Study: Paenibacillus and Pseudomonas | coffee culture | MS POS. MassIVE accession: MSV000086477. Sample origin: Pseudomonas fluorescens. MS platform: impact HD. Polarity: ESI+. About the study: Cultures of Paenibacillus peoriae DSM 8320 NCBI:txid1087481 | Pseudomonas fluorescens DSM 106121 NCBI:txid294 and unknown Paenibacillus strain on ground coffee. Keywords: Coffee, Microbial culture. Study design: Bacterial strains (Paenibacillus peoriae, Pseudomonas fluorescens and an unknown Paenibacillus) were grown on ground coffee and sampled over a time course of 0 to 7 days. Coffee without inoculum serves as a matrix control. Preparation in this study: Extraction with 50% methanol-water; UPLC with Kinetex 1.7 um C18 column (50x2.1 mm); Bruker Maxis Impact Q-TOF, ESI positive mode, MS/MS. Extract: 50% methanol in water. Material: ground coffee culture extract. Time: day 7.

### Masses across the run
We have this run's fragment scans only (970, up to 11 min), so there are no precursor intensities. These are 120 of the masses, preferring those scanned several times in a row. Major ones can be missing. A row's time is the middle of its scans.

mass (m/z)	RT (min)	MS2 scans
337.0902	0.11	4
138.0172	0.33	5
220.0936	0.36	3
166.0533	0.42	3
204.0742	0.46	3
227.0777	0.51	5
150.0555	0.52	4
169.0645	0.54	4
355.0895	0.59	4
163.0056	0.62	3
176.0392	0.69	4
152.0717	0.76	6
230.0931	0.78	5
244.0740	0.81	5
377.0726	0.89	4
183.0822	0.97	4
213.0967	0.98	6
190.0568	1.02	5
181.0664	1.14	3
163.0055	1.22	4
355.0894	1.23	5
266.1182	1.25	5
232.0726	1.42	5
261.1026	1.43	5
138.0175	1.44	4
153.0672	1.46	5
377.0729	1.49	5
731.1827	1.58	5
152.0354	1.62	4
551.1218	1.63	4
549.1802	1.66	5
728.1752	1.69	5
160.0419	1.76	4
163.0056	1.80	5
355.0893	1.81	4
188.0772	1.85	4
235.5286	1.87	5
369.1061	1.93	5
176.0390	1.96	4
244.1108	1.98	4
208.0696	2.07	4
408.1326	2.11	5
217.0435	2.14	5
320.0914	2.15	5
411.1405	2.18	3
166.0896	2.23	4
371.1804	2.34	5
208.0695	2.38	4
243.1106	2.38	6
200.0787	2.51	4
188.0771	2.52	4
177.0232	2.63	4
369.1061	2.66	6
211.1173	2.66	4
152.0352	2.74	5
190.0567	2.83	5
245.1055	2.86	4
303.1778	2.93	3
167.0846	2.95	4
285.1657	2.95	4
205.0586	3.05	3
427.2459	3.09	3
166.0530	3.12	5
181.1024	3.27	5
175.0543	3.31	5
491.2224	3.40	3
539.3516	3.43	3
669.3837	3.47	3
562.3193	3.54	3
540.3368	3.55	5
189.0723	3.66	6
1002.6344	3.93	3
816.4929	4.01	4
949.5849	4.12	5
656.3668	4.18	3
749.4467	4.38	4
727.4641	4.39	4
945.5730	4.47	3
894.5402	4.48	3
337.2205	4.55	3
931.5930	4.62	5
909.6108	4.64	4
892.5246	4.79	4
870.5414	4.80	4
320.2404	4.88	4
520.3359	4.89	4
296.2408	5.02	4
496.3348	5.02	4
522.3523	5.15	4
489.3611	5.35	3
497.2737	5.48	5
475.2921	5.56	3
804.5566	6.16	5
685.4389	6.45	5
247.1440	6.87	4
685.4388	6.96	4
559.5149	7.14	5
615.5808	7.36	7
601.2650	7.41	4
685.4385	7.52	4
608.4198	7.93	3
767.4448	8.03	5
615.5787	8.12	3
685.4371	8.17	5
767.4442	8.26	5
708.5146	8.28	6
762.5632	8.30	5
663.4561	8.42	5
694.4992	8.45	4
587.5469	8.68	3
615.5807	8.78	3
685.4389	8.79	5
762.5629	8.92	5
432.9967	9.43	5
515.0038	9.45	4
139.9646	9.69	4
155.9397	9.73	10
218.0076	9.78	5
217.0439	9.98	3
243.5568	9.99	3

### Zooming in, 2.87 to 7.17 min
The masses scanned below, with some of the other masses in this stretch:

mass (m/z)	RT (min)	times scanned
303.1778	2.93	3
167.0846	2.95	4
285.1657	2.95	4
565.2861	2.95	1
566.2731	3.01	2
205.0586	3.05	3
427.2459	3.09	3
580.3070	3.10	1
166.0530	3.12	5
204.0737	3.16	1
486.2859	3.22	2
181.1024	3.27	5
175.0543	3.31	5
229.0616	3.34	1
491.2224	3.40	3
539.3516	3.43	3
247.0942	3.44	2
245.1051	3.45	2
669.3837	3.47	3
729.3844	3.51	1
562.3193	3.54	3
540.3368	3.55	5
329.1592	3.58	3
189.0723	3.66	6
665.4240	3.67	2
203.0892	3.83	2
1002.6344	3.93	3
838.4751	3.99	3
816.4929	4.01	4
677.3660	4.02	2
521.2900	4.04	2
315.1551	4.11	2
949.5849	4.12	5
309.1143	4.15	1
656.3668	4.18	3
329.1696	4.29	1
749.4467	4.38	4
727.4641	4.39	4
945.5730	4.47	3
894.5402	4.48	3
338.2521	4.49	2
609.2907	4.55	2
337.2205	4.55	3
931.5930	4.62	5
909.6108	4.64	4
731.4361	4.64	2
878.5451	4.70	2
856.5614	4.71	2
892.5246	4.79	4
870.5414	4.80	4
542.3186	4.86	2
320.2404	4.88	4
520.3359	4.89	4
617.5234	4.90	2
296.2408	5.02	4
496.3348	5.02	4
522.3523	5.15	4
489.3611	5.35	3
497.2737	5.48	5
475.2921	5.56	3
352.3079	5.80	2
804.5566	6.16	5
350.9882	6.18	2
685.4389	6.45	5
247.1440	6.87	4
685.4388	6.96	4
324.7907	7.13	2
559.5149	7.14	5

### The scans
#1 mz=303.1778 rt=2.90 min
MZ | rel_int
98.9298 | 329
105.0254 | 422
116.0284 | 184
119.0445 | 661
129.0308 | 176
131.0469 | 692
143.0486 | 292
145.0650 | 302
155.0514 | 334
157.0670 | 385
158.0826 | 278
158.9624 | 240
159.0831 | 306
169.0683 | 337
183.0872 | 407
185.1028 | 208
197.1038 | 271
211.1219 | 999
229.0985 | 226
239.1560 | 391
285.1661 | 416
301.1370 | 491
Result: Neutral losses: H2O to 285.1661.

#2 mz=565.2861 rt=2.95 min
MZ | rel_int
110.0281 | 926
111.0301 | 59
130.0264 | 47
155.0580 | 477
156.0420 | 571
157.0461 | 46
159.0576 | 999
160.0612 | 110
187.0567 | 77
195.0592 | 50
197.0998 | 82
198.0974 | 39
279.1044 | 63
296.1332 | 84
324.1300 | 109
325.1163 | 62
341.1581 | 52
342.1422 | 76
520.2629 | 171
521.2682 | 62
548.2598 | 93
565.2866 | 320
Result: Neutral losses: CH3NO to 520.2629. Ranked ion formulas (unconfirmed): C31H41N4O4S+, score 0.14.

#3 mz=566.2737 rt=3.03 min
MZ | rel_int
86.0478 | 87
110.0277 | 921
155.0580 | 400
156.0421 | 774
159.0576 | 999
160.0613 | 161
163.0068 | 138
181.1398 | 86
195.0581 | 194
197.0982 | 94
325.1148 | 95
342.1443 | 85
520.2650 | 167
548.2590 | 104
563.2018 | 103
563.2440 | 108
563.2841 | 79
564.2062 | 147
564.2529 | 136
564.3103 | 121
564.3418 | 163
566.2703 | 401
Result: Neutral losses: H2O to 548.2590, CH2O2 to 520.2650.

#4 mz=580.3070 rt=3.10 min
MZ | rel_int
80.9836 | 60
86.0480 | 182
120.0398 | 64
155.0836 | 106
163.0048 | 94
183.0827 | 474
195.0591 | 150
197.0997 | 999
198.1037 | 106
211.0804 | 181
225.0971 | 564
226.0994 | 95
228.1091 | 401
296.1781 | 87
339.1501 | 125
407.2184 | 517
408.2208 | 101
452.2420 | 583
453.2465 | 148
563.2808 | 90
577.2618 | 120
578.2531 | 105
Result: Ranked ion formulas (unconfirmed): C29H46N3O7S+, score 0.16.

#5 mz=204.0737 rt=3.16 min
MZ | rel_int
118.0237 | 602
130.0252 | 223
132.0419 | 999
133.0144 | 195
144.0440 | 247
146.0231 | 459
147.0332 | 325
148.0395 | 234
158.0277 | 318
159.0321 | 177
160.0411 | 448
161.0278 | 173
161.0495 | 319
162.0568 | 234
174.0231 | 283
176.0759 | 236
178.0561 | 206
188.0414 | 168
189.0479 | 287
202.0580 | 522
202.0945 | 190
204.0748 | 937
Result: Probably not a sample metabolite as such: calcium adduct ion, CaC7H18NOS+.

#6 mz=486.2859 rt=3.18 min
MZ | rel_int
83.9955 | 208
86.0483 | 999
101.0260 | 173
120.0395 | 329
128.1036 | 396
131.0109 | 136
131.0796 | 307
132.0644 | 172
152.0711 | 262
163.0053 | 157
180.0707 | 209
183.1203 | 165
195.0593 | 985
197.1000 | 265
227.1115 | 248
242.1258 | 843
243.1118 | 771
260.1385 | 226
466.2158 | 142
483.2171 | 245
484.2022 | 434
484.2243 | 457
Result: Fragments with one fitting formula: 152.0711 C8H10NO2+.

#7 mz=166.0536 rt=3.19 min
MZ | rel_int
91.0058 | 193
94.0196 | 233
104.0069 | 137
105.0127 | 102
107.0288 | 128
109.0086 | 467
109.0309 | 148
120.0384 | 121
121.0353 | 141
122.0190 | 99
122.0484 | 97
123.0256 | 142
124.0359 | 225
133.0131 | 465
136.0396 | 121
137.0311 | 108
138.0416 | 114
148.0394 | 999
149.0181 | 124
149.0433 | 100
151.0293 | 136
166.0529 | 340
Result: Unknown.

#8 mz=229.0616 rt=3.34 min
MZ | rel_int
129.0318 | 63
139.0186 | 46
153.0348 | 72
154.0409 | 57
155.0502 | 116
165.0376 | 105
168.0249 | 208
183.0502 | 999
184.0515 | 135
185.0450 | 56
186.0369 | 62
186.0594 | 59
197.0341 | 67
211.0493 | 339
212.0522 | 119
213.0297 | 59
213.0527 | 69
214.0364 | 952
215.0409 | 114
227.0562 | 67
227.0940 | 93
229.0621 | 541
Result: Ion C12H9N2O3+, likely [M+H]+ of C12H8N2O3; structure open.

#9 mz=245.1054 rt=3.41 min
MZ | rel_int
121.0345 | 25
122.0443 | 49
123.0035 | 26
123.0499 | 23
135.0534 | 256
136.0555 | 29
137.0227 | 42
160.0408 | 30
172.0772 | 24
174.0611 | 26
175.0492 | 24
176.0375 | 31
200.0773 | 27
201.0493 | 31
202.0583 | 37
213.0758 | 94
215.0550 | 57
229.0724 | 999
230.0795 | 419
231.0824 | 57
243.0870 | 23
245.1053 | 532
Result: Ranked ion formulas (unconfirmed): C12H13N4O2+, score 0.61. If right, neutral C12H12N4O2, [M+H]+. Assuming C12H13N4O2+: fragment formulas: 229.0724 C11H9N4O2+, 215.0550 C10H7N4O2+, 213.0758 C11H9N4O+.

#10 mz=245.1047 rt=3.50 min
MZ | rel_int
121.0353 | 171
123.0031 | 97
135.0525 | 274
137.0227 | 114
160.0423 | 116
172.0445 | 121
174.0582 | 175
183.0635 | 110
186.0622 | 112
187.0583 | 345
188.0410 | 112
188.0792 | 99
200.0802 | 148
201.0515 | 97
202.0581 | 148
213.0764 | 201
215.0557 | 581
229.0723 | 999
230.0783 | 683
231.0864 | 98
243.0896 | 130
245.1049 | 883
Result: Ranked ion formulas (unconfirmed): C12H13N4O2+, score 0.86. If right, neutral C12H12N4O2, [M+H]+. Assuming C12H13N4O2+: fragment formulas: 231.0864 C11H11N4O2+, 229.0723 C11H9N4O2+, 215.0557 C10H7N4O2+, 213.0764 C11H9N4O+.

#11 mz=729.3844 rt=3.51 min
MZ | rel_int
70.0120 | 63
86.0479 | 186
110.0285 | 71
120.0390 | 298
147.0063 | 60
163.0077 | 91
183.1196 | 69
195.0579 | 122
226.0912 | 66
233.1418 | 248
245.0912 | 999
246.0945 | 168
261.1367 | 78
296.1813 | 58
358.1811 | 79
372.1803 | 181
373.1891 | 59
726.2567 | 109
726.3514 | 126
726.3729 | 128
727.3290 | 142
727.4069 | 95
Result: Formula C38H46F2N10O3 ([M+H]+), rings plus double bonds: 20. No structure assigned.
Annotated peaks:
- 233.1418 C9H18FN4O2+

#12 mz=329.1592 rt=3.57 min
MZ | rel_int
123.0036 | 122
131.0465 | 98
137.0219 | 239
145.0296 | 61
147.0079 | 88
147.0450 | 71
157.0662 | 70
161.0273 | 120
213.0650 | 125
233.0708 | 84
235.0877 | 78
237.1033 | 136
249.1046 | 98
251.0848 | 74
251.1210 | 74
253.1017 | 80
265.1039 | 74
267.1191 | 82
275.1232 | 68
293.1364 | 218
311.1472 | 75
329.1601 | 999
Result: Neutral losses: H2O to 311.1472, 2 H2O to 293.1364.

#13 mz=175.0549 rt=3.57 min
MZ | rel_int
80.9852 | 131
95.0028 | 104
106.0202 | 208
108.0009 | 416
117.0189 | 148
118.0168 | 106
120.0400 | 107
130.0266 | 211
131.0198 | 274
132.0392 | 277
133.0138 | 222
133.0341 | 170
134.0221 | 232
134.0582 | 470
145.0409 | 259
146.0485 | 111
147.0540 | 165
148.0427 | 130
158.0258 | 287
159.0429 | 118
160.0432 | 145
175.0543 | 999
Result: Neutral losses: HCN to 148.0427.

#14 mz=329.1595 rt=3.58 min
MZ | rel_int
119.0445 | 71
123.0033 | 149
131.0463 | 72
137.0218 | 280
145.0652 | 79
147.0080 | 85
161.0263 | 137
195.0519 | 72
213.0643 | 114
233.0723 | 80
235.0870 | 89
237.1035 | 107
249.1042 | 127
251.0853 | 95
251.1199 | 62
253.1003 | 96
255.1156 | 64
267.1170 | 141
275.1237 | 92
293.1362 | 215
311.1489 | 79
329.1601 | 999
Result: Neutral losses: H2O to 311.1489, 2 H2O to 293.1362.

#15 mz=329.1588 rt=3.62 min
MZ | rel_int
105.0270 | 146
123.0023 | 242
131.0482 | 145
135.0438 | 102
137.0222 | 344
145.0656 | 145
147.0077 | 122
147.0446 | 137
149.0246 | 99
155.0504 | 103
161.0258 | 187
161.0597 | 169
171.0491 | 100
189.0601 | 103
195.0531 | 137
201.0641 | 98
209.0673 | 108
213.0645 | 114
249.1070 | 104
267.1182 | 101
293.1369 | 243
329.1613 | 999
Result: Neutral losses: 2 H2O to 293.1369.

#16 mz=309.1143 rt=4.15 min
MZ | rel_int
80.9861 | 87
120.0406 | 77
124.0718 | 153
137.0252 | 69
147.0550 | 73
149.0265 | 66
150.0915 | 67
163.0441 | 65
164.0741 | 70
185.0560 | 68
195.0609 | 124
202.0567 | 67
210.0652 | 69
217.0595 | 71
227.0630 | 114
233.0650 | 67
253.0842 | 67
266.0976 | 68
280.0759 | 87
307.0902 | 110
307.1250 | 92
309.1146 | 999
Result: Tentative composition C19H17O4+. A better scan would help confirm this.

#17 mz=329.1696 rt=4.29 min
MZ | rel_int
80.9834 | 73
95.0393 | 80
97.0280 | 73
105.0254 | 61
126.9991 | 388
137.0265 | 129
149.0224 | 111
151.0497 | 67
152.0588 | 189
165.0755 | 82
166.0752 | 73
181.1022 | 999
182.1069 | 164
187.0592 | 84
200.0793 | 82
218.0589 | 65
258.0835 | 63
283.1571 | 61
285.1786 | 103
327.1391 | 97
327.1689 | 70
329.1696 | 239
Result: Tentative composition C19H25N2OS+.
Ranked candidates for C19H24N2OS [M+H]+:
- CSCCC(N)C(=O)NCc1ccc(-c2cccc(C)c2)cc1, p=0.04
- CSCCC(N)C(=O)NCc1cccc(-c2cccc(C)c2)c1, p=0.04
- 2-(2,2-diphenylethylamino)-4-methylsulfanylbutanamide, CSCCC(NCC(c1ccccc1)c1ccccc1)C(N)=O, p=0.03
- not listed, p=0.89
Annotated peaks:
- 181.1022 C14H13+ (C5H12N2OS lost)
- 329.1696 C19H25N2OS+ precursor

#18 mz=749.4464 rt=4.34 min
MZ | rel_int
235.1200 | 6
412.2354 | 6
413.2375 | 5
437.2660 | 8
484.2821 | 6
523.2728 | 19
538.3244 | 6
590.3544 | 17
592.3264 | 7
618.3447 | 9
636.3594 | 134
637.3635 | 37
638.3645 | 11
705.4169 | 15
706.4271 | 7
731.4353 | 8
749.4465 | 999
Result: Unknown.

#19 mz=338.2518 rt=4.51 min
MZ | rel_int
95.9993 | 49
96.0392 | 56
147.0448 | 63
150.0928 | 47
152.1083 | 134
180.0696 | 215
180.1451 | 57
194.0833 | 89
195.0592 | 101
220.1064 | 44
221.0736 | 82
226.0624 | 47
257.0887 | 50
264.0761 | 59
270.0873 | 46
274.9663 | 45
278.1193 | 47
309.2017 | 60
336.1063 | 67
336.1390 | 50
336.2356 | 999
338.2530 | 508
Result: Tentative composition C20H36NOS+.

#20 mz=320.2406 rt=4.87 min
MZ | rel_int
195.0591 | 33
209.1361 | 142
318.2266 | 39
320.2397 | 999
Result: Tentative composition C20H34NS+.
Annotated peaks:
- 209.1361 C13H21S+ (C7H13N lost)
- 320.2397 C20H34NS+ precursor

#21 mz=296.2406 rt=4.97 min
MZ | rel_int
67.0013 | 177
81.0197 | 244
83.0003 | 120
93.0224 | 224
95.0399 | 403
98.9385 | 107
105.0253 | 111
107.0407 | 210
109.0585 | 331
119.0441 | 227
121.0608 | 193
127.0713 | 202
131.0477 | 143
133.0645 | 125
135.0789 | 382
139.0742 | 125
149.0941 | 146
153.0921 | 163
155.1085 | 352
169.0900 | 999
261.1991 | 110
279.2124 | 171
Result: Neutral losses: NH3 to 279.2124.

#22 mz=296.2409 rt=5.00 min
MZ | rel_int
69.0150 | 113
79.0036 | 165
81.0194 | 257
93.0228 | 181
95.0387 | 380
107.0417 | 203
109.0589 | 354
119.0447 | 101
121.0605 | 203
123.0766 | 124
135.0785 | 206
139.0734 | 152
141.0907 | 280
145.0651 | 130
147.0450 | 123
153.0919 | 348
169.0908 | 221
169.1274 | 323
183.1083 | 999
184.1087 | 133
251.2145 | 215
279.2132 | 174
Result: Neutral losses: NH3 to 279.2132.

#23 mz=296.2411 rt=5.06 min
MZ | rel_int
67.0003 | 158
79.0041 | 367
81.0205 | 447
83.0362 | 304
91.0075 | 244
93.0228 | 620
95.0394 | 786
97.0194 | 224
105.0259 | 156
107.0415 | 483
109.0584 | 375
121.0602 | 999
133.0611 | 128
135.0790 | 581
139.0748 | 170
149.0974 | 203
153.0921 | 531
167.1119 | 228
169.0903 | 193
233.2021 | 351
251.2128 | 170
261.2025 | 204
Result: Neutral losses: H2O + NH3 to 261.2025.

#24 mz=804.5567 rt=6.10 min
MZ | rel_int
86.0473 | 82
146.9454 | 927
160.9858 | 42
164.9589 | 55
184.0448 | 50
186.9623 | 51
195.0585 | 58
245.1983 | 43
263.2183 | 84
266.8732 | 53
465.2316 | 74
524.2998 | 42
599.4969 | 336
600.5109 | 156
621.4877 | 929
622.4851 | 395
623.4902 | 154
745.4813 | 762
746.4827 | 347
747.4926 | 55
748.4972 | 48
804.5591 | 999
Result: Neutral losses: C3H9N to 745.4813. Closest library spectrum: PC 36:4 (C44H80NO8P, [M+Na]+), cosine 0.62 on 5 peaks; too weak to name it.

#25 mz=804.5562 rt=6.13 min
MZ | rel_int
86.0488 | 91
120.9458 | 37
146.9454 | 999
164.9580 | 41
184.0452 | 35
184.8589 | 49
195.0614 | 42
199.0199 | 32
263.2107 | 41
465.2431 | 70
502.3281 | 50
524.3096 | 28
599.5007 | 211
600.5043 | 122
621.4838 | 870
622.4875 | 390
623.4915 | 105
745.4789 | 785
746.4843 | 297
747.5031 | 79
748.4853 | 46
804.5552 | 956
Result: Tentative composition C44H80NNaO8P+.
Annotated peaks:
- 146.9454 CHNaO5P+
- 164.9580 C3H2O6P+
- 745.4789 C41H71NaO8P+ (C3H9N lost)
- 748.4853 C40H72NNaO8P+ (C4H8 lost)
- 804.5552 C44H80NNaO8P+ precursor

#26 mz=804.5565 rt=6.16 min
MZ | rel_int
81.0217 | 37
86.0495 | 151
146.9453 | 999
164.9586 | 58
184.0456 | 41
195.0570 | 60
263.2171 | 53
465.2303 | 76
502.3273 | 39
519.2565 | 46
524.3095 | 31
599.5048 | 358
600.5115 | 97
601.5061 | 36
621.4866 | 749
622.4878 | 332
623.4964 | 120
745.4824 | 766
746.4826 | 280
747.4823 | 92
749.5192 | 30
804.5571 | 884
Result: Tentative composition C44H80NNaO8P+. Class: Glycerophospholipids.
Annotated peaks:
- 146.9453 CHNaO5P+
- 164.9586 C3H2O6P+
- 745.4824 C41H71NaO8P+ (C3H9N lost)
- 746.4826 C41H72NaO8P+•
- 804.5571 C44H80NNaO8P+ precursor

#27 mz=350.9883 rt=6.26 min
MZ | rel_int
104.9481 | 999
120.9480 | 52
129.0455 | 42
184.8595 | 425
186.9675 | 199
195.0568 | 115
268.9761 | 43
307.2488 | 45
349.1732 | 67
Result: Reads as inorganic or metal-containing ion.

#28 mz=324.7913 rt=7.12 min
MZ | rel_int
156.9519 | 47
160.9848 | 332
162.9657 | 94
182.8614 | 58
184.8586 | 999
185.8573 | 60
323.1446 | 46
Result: Reads as inorganic or metal-containing ion.

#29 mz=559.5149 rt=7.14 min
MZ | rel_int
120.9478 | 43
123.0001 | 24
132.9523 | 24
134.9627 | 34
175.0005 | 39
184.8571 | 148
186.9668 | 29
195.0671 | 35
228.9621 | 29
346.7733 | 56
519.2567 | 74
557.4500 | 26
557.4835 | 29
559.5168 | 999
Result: Reads as inorganic or metal-containing ion. A better scan would help confirm this.

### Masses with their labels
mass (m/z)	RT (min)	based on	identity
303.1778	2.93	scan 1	unlabelled
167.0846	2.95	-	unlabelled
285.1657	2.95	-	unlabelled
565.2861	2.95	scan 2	unlabelled
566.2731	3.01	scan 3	unlabelled
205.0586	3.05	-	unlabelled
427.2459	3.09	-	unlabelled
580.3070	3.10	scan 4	unlabelled
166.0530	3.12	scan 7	unlabelled
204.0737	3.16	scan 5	probably a calcium adduct ion
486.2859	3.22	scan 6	unlabelled
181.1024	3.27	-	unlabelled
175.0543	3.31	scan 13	unlabelled
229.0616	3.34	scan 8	probably C12H8N2O3 [M+H]+
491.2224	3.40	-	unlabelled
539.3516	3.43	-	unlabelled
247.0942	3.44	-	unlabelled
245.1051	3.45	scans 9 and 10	unlabelled
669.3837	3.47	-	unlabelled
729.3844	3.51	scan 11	probably C38H46F2N10O3 [M+H]+
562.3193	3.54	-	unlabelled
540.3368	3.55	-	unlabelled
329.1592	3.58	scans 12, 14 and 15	unlabelled
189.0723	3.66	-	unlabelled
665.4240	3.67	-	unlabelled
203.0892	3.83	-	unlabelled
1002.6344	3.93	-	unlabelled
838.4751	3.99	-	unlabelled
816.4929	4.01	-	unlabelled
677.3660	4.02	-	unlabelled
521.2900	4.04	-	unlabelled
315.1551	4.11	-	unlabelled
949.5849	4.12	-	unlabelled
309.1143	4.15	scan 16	tentatively C19H17O4+
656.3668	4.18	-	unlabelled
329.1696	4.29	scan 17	tentatively C19H25N2OS+
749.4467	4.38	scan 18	unlabelled
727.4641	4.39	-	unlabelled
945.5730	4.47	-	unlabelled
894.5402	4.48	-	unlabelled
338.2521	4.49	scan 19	tentatively C20H36NOS+
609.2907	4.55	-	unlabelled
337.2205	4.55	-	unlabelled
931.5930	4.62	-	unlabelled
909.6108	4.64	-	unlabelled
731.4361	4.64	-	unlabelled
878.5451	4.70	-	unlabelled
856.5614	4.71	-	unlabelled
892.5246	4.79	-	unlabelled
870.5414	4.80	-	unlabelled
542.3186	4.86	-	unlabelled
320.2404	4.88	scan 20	tentatively C20H34NS+
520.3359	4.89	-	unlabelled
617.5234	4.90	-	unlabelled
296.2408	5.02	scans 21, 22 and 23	unlabelled
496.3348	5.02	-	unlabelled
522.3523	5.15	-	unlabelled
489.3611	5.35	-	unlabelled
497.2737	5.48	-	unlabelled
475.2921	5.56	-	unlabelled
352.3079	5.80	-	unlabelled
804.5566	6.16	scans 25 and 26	tentatively C44H80NNaO8P+
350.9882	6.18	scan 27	probably an inorganic or metal-containing ion
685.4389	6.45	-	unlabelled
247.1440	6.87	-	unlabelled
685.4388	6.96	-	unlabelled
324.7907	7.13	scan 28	probably an inorganic or metal-containing ion
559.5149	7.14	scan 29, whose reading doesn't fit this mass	unlabelled